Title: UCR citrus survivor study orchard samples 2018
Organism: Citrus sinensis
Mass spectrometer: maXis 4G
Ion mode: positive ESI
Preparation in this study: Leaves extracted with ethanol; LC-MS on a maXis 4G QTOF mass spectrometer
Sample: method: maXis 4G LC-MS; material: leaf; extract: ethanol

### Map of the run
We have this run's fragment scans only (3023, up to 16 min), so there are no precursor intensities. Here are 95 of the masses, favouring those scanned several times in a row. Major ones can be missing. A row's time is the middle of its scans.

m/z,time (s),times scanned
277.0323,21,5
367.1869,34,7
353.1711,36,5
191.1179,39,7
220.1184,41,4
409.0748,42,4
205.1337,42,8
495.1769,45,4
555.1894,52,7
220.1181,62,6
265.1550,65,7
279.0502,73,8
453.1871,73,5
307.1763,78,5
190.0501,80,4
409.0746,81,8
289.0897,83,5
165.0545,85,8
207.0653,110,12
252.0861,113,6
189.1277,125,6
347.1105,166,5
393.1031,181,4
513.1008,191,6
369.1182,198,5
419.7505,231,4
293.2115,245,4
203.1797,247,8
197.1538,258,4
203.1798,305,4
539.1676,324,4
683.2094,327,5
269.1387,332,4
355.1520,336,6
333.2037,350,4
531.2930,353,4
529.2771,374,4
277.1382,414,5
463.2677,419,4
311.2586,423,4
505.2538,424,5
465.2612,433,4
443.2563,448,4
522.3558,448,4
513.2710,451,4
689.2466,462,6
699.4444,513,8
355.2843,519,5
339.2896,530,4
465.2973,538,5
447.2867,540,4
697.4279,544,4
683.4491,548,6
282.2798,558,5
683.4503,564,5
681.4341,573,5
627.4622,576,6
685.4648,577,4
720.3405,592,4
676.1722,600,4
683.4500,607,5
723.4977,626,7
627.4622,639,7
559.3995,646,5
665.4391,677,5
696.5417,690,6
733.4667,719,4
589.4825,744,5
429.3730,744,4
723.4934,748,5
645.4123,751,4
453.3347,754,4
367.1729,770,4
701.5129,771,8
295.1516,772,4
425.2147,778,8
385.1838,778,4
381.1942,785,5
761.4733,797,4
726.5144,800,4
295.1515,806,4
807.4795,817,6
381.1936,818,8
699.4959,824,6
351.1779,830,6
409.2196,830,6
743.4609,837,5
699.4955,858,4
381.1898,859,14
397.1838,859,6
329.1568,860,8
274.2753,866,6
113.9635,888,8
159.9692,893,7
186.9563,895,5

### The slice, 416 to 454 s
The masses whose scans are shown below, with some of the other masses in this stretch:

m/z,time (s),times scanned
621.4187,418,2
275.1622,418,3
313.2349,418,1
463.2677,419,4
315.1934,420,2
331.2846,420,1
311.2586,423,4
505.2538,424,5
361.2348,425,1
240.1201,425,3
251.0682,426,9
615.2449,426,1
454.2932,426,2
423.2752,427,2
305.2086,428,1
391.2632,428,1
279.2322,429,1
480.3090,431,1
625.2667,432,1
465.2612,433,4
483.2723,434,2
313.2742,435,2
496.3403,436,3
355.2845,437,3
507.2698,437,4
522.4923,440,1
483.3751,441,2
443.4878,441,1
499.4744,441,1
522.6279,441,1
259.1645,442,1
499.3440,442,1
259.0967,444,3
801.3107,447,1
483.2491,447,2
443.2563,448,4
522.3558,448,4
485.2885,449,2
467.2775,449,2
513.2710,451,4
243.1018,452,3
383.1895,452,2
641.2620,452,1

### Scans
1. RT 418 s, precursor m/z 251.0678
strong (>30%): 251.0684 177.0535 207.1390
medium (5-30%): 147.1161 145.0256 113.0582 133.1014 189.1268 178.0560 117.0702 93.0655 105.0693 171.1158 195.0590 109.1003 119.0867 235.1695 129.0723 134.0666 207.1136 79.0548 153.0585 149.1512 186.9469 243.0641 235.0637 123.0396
Small ions: 117.0702 C9H9+, 105.0693 C8H9+, 79.0548 C6H7+. No formula scored well. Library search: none.

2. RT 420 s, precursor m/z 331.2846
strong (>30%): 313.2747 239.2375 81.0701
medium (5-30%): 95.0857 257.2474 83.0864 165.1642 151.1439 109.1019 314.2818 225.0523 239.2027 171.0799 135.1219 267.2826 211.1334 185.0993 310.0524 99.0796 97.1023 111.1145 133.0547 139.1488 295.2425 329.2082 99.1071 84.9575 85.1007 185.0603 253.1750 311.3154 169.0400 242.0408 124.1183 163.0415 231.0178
Level 3: C19H38O4 | [M+H]+ | MG 16:0 or isomer. The spectrum does not separate it from Ceratodictyol. Belongs to monoacylglycerol.
Assigned peaks:
m/z 313.2747 C19H37O3+ (H2O lost)
m/z 257.2474 C16H33O2+ (C3H6O2 lost)
m/z 239.2375 C16H31O+ (C3H8O3 lost)
m/z 165.1642 C12H21+
m/z 109.1019 C8H13+
m/z 95.0857 C7H11+
m/z 85.1007 C6H13+
m/z 83.0864 C6H11+
m/z 81.0701 C6H9+

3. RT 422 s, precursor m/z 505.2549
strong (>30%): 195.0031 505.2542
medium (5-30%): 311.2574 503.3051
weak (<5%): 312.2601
Likely formula C22H43O9P ([M+Na]+, ion C22H43NaO9P+). Confidence 0.95. Likely class: Glycerophospholipids.
Assigned peaks:
m/z 505.2542 C22H43NaO9P+ precursor
m/z 311.2574 C19H35O3+ (C3H8NaO6P lost)
m/z 195.0031 C3H9NaO6P+

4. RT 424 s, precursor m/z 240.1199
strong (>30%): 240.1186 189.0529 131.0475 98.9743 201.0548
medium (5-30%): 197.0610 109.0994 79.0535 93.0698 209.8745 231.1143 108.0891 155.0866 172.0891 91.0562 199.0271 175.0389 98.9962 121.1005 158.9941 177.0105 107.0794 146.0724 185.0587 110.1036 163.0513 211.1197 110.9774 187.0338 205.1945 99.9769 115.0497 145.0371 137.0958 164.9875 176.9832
No formula scored well. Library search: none.

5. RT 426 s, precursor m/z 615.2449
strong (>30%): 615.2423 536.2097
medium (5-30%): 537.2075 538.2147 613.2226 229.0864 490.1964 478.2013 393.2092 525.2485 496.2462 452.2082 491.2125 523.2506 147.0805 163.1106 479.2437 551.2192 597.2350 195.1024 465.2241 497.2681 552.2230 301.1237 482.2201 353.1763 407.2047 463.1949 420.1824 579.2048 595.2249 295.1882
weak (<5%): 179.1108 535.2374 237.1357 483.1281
Tentative composition C33H35N4O8+. Confidence 0.59.
Assigned peaks:
m/z 615.2423 C33H35N4O8+ precursor
m/z 597.2350 C33H33N4O7+ (H2O lost)
m/z 525.2485 C31H33N4O4+ (C2H2O4 lost)
m/z 497.2681 C31H35N3O3+•
m/z 490.1964 C27H28N3O6+ (C6H7NO2 lost)
m/z 483.1281 C26H19N4O6+ (C7H16O2 lost)
m/z 482.2201 C30H30N2O4+•
m/z 478.2013 C31H28NO4+ (C2H7N3O4 lost)
m/z 463.1949 C22H29N3O8+•
m/z 452.2082 C26H30NO6+ (C7H5N3O2 lost)
m/z 420.1824 C28H24N2O2+•
m/z 353.1763 C23H21N4+
m/z 295.1882 C15H25N3O3+•
m/z 237.1357 C13H19NO3+•
m/z 229.0864 C14H13O3+
m/z 195.1024 C11H15O3+
m/z 163.1106 C9H13N3+•
m/z 147.0805 C10H11O+
Chance of each structure for C33H34N4O8 [M+H]+:
CCC1(O)c2cc3[nH]c4c(c5[nH]c(cc6nc(cc(n2)C1(C)O)C(C=O)=C6C)C(C)C5CCC(=O)OC)C(=O)OC(=O)c4c3C (0.15)
not listed (0.85)

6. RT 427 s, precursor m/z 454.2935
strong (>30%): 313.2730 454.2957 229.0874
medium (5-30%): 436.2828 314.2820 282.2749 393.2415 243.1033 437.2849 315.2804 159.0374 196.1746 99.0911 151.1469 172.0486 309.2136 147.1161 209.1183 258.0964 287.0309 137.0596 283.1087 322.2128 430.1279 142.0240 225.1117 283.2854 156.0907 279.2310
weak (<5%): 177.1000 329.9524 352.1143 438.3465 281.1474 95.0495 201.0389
lysophosphatidylethanolamine; LPE 16:0; C21H44NO7P; [M+H]+. The spectrum gives chain length, not branching or attachment site.
Assigned peaks:
m/z 454.2957 C21H45NO7P+ precursor
m/z 436.2828 C21H43NO6P+ (H2O lost)
m/z 393.2415 C19H38O6P+ (C2H7NO lost)
m/z 322.2128 C15H33NO4P+ (C6H12O3 lost)
m/z 313.2730 C19H37O3+ (C2H8NO4P lost)
m/z 279.2310 C18H31O2+
m/z 225.1117 C12H17O4+
m/z 147.1161 C11H15+
m/z 137.0596 C8H9O2+
m/z 95.0495 C6H7O+

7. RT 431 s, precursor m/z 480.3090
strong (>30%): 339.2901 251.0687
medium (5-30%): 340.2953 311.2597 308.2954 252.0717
[M+H]+ of LPE 18:1, C23H46NO7P (rule-based lipid annotation). Double-bond position and branching are not determined.
Assigned peaks:
m/z 339.2901 C21H39O3+ (C2H8NO4P lost)
m/z 308.2954 C20H38NO+ (C3H9O6P lost)
m/z 251.0687 C9H16O6P+

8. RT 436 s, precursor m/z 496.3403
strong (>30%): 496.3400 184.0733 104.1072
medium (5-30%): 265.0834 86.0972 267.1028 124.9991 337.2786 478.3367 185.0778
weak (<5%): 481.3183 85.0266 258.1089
[M+H]+ of LPC 16:0, C24H50NO7P (rule-based lipid annotation).
Assigned peaks:
m/z 496.3400 C24H51NO7P+ precursor
m/z 265.0834 C10H18O6P+
m/z 258.1089 C8H21NO6P+
m/z 184.0733 C5H15NO4P+
m/z 124.9991 C2H6O4P+
m/z 104.1072 C5H14NO+
m/z 86.0972 C5H12N+

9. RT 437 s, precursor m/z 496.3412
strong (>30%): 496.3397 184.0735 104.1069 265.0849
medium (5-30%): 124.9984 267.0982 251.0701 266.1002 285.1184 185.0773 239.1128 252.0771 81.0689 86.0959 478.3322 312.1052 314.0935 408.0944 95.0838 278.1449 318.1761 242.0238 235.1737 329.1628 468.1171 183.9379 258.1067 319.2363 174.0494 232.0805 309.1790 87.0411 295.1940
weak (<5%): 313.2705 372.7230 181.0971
Level 3: LPC 16:0 | C24H50NO7P | [M+H]+. Branching and the place of the chain on the backbone are not determined.
Assigned peaks:
m/z 496.3397 C24H51NO7P+ precursor
m/z 267.0982 C10H20O6P+
m/z 184.0735 C5H15NO4P+
m/z 104.1069 C5H14NO+
m/z 86.0959 C5H12N+
m/z 81.0689 C6H9+

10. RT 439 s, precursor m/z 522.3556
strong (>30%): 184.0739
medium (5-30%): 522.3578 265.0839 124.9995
Composition C26H53NO7P+; not identified further. Confidence 1.00. Likely class: Glycerophospholipids.
Assigned peaks:
m/z 522.3578 C26H53NO7P+ precursor
m/z 265.0839 C10H18O6P+
m/z 184.0739 C5H15NO4P+
m/z 124.9995 C2H6O4P+

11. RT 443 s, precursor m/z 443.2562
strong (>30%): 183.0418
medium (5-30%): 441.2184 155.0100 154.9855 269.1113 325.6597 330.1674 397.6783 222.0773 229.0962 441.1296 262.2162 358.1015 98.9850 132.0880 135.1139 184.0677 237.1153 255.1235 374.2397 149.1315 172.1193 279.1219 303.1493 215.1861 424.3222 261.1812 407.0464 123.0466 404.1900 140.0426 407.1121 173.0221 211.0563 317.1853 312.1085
Composition C23H40O6P+; not identified further. Another ion of the same compound would help confirm this. Confidence 0.97.
Assigned peaks:
m/z 183.0418 C5H12O5P+
m/z 155.0100 C3H8O5P+
m/z 149.1315 C11H17+
m/z 98.9850 H4O4P+

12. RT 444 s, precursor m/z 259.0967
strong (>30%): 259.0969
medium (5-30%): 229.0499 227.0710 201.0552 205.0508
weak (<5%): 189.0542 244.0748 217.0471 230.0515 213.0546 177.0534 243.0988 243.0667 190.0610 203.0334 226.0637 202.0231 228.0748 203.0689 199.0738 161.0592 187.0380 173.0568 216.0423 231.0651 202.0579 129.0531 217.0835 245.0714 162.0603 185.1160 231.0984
Composition C15H15O4+; not identified further. Possibly formed in the source. Confidence 0.95.
Assigned peaks:
m/z 259.0969 C15H15O4+ precursor
m/z 231.0651 C13H11O4+ (C2H4 lost)
m/z 229.0499 C13H9O4+ (C2H6 lost)
m/z 227.0710 C14H11O3+ (CH4O lost)
m/z 213.0546 C13H9O3+ (C2H6O lost)
m/z 203.0334 C11H7O4+ (C4H8 lost)
m/z 201.0552 C12H9O3+ (C3H6O lost)
m/z 189.0542 C11H9O3+ (C4H6O lost)
m/z 187.0380 C11H7O3+ (C4H8O lost)
m/z 161.0592 C10H9O2+ (C5H6O2 lost)

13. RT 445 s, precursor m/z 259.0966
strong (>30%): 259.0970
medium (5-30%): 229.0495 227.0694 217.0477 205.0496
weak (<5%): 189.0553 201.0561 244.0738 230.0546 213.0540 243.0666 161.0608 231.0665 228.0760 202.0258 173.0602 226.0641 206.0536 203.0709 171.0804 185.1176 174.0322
Composition C15H15O4+; not identified further. Confidence 1.00. Likely class: Coumarins and derivatives.
Assigned peaks:
m/z 259.0970 C15H15O4+ precursor
m/z 244.0738 C14H12O4+•
m/z 229.0495 C13H9O4+ (C2H6 lost)
m/z 227.0694 C14H11O3+ (CH4O lost)
m/z 213.0540 C13H9O3+ (C2H6O lost)
m/z 205.0496 C11H9O4+ (C4H6 lost)
m/z 203.0709 C12H11O3+ (C3H4O lost)
m/z 189.0553 C11H9O3+ (C4H6O lost)
m/z 173.0602 C11H9O2+ (C4H6O2 lost)
m/z 171.0804 C12H11O+ (C3H4O3 lost)

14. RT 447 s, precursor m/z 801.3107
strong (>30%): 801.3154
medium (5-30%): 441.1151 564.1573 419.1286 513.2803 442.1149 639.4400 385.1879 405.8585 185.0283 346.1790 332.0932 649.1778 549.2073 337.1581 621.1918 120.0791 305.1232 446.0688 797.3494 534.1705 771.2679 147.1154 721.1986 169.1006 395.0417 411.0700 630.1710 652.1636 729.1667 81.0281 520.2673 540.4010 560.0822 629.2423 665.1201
Small ions: 169.1006 C13H13+. No formula scored well. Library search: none.

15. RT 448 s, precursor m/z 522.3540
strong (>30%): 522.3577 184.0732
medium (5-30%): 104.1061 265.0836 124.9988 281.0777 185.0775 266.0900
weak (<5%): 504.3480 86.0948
Level 3: LPC 18:1 | C26H52NO7P | [M+H]+.
Assigned peaks:
m/z 522.3577 C26H53NO7P+ precursor
m/z 281.0777 C10H18O7P+
m/z 265.0836 C10H18O6P+
m/z 184.0732 C5H15NO4P+
m/z 124.9988 C2H6O4P+
m/z 104.1061 C5H14NO+

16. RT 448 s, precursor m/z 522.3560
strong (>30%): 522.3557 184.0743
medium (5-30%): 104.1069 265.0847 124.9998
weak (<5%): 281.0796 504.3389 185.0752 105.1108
lysophosphatidylcholine; LPC 18:1; C26H52NO7P; [M+H]+. The chain is known only by its carbons and double bonds.
Assigned peaks:
m/z 522.3557 C26H53NO7P+ precursor
m/z 124.9998 C2H6O4P+
m/z 104.1069 C5H14NO+

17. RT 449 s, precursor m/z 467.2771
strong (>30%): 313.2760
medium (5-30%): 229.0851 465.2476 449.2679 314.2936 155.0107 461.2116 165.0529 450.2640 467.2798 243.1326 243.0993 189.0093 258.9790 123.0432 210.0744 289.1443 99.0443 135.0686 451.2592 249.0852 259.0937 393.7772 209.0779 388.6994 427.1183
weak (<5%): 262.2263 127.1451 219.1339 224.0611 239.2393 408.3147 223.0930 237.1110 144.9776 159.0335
Tentative composition C22H44O8P+. Another ion of the same compound would help confirm this.

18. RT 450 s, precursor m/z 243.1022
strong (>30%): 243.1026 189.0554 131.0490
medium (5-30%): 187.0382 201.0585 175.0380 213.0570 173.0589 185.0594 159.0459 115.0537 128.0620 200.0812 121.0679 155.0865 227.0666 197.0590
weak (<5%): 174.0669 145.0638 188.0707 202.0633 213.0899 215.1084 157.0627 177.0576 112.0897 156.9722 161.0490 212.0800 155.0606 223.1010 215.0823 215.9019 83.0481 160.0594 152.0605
Composition C15H15O3+; not identified further. Confidence 1.00. Likely class: Coumarins and derivatives.
Assigned peaks:
m/z 243.1026 C15H15O3+ precursor
m/z 213.0899 C14H13O2+ (CH2O lost)
m/z 197.0590 C13H9O2+ (C2H6O lost)
m/z 189.0554 C11H9O3+ (C4H6 lost)
m/z 187.0382 C11H7O3+ (C4H8 lost)
m/z 185.0594 C12H9O2+ (C3H6O lost)
m/z 175.0380 C10H7O3+ (C5H8 lost)
m/z 173.0589 C11H9O2+ (C4H6O lost)
m/z 145.0638 C10H9O+ (C5H6O2 lost)
m/z 131.0490 C9H7O+ (C6H8O2 lost)
m/z 128.0620 C10H8+•
m/z 115.0537 C9H7+ (C6H8O3 lost)

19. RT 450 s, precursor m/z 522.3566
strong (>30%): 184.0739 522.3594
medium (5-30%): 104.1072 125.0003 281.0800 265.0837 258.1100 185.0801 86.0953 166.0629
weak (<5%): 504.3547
LPC 18:1, C26H52NO7P, [M+H]+; lysophosphatidylcholine by its class-specific fragments. Double-bond position and branching are not determined.
Assigned peaks:
m/z 522.3594 C26H53NO7P+ precursor
m/z 265.0837 C10H18O6P+
m/z 258.1100 C8H21NO6P+
m/z 184.0739 C5H15NO4P+
m/z 166.0629 C5H13NO3P+
m/z 125.0003 C2H6O4P+
m/z 104.1072 C5H14NO+

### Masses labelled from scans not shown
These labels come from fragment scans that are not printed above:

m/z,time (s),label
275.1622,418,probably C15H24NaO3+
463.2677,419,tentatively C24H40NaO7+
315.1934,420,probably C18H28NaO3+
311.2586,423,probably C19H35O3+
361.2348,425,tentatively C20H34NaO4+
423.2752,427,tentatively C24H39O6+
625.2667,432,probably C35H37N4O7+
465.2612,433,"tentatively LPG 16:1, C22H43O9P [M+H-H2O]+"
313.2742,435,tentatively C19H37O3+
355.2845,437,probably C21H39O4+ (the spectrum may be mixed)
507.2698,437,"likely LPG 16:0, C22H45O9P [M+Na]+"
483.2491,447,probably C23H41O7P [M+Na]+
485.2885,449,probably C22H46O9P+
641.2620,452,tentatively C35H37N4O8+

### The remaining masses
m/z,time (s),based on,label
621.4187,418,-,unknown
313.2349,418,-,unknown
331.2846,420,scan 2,"tentatively MG 16:0 or an isomer, C19H38O4 [M+H]+"
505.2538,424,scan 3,probably C22H43O9P [M+Na]+
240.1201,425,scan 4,unknown
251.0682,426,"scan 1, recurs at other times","unknown (perhaps background, or a peak's tail)"
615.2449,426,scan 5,tentatively C33H35N4O8+
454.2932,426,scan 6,"LPE 16:0, C21H44NO7P [M+H]+"
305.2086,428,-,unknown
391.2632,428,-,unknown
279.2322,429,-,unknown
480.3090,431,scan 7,"LPE 18:1, C23H46NO7P [M+H]+"
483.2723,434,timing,probably [M+H]+ of the molecule that gives 465.2612 (tentatively LPG 16:1)
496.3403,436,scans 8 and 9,"LPC 16:0, C24H50NO7P [M+H]+"
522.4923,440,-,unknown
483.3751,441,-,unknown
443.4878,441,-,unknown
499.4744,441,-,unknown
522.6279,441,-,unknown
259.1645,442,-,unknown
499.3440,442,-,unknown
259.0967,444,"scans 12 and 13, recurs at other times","probably C15H15O4+ (perhaps background, or a peak's tail)"
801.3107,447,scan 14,unknown
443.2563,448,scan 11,probably C23H40O6P+
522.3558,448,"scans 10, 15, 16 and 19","LPC 18:1, C26H52NO7P [M+H]+"
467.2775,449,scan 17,tentatively C22H44O8P+
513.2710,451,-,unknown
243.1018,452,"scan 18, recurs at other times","C15H15O3+ (perhaps background, or a peak's tail)"
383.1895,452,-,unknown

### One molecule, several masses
- At 433 s, 2 masses probably come from one molecule, tentatively LPG 16:1 (C22H43O9P): 465.2612 [M+H-H2O]+ and 483.2723 [M+H]+.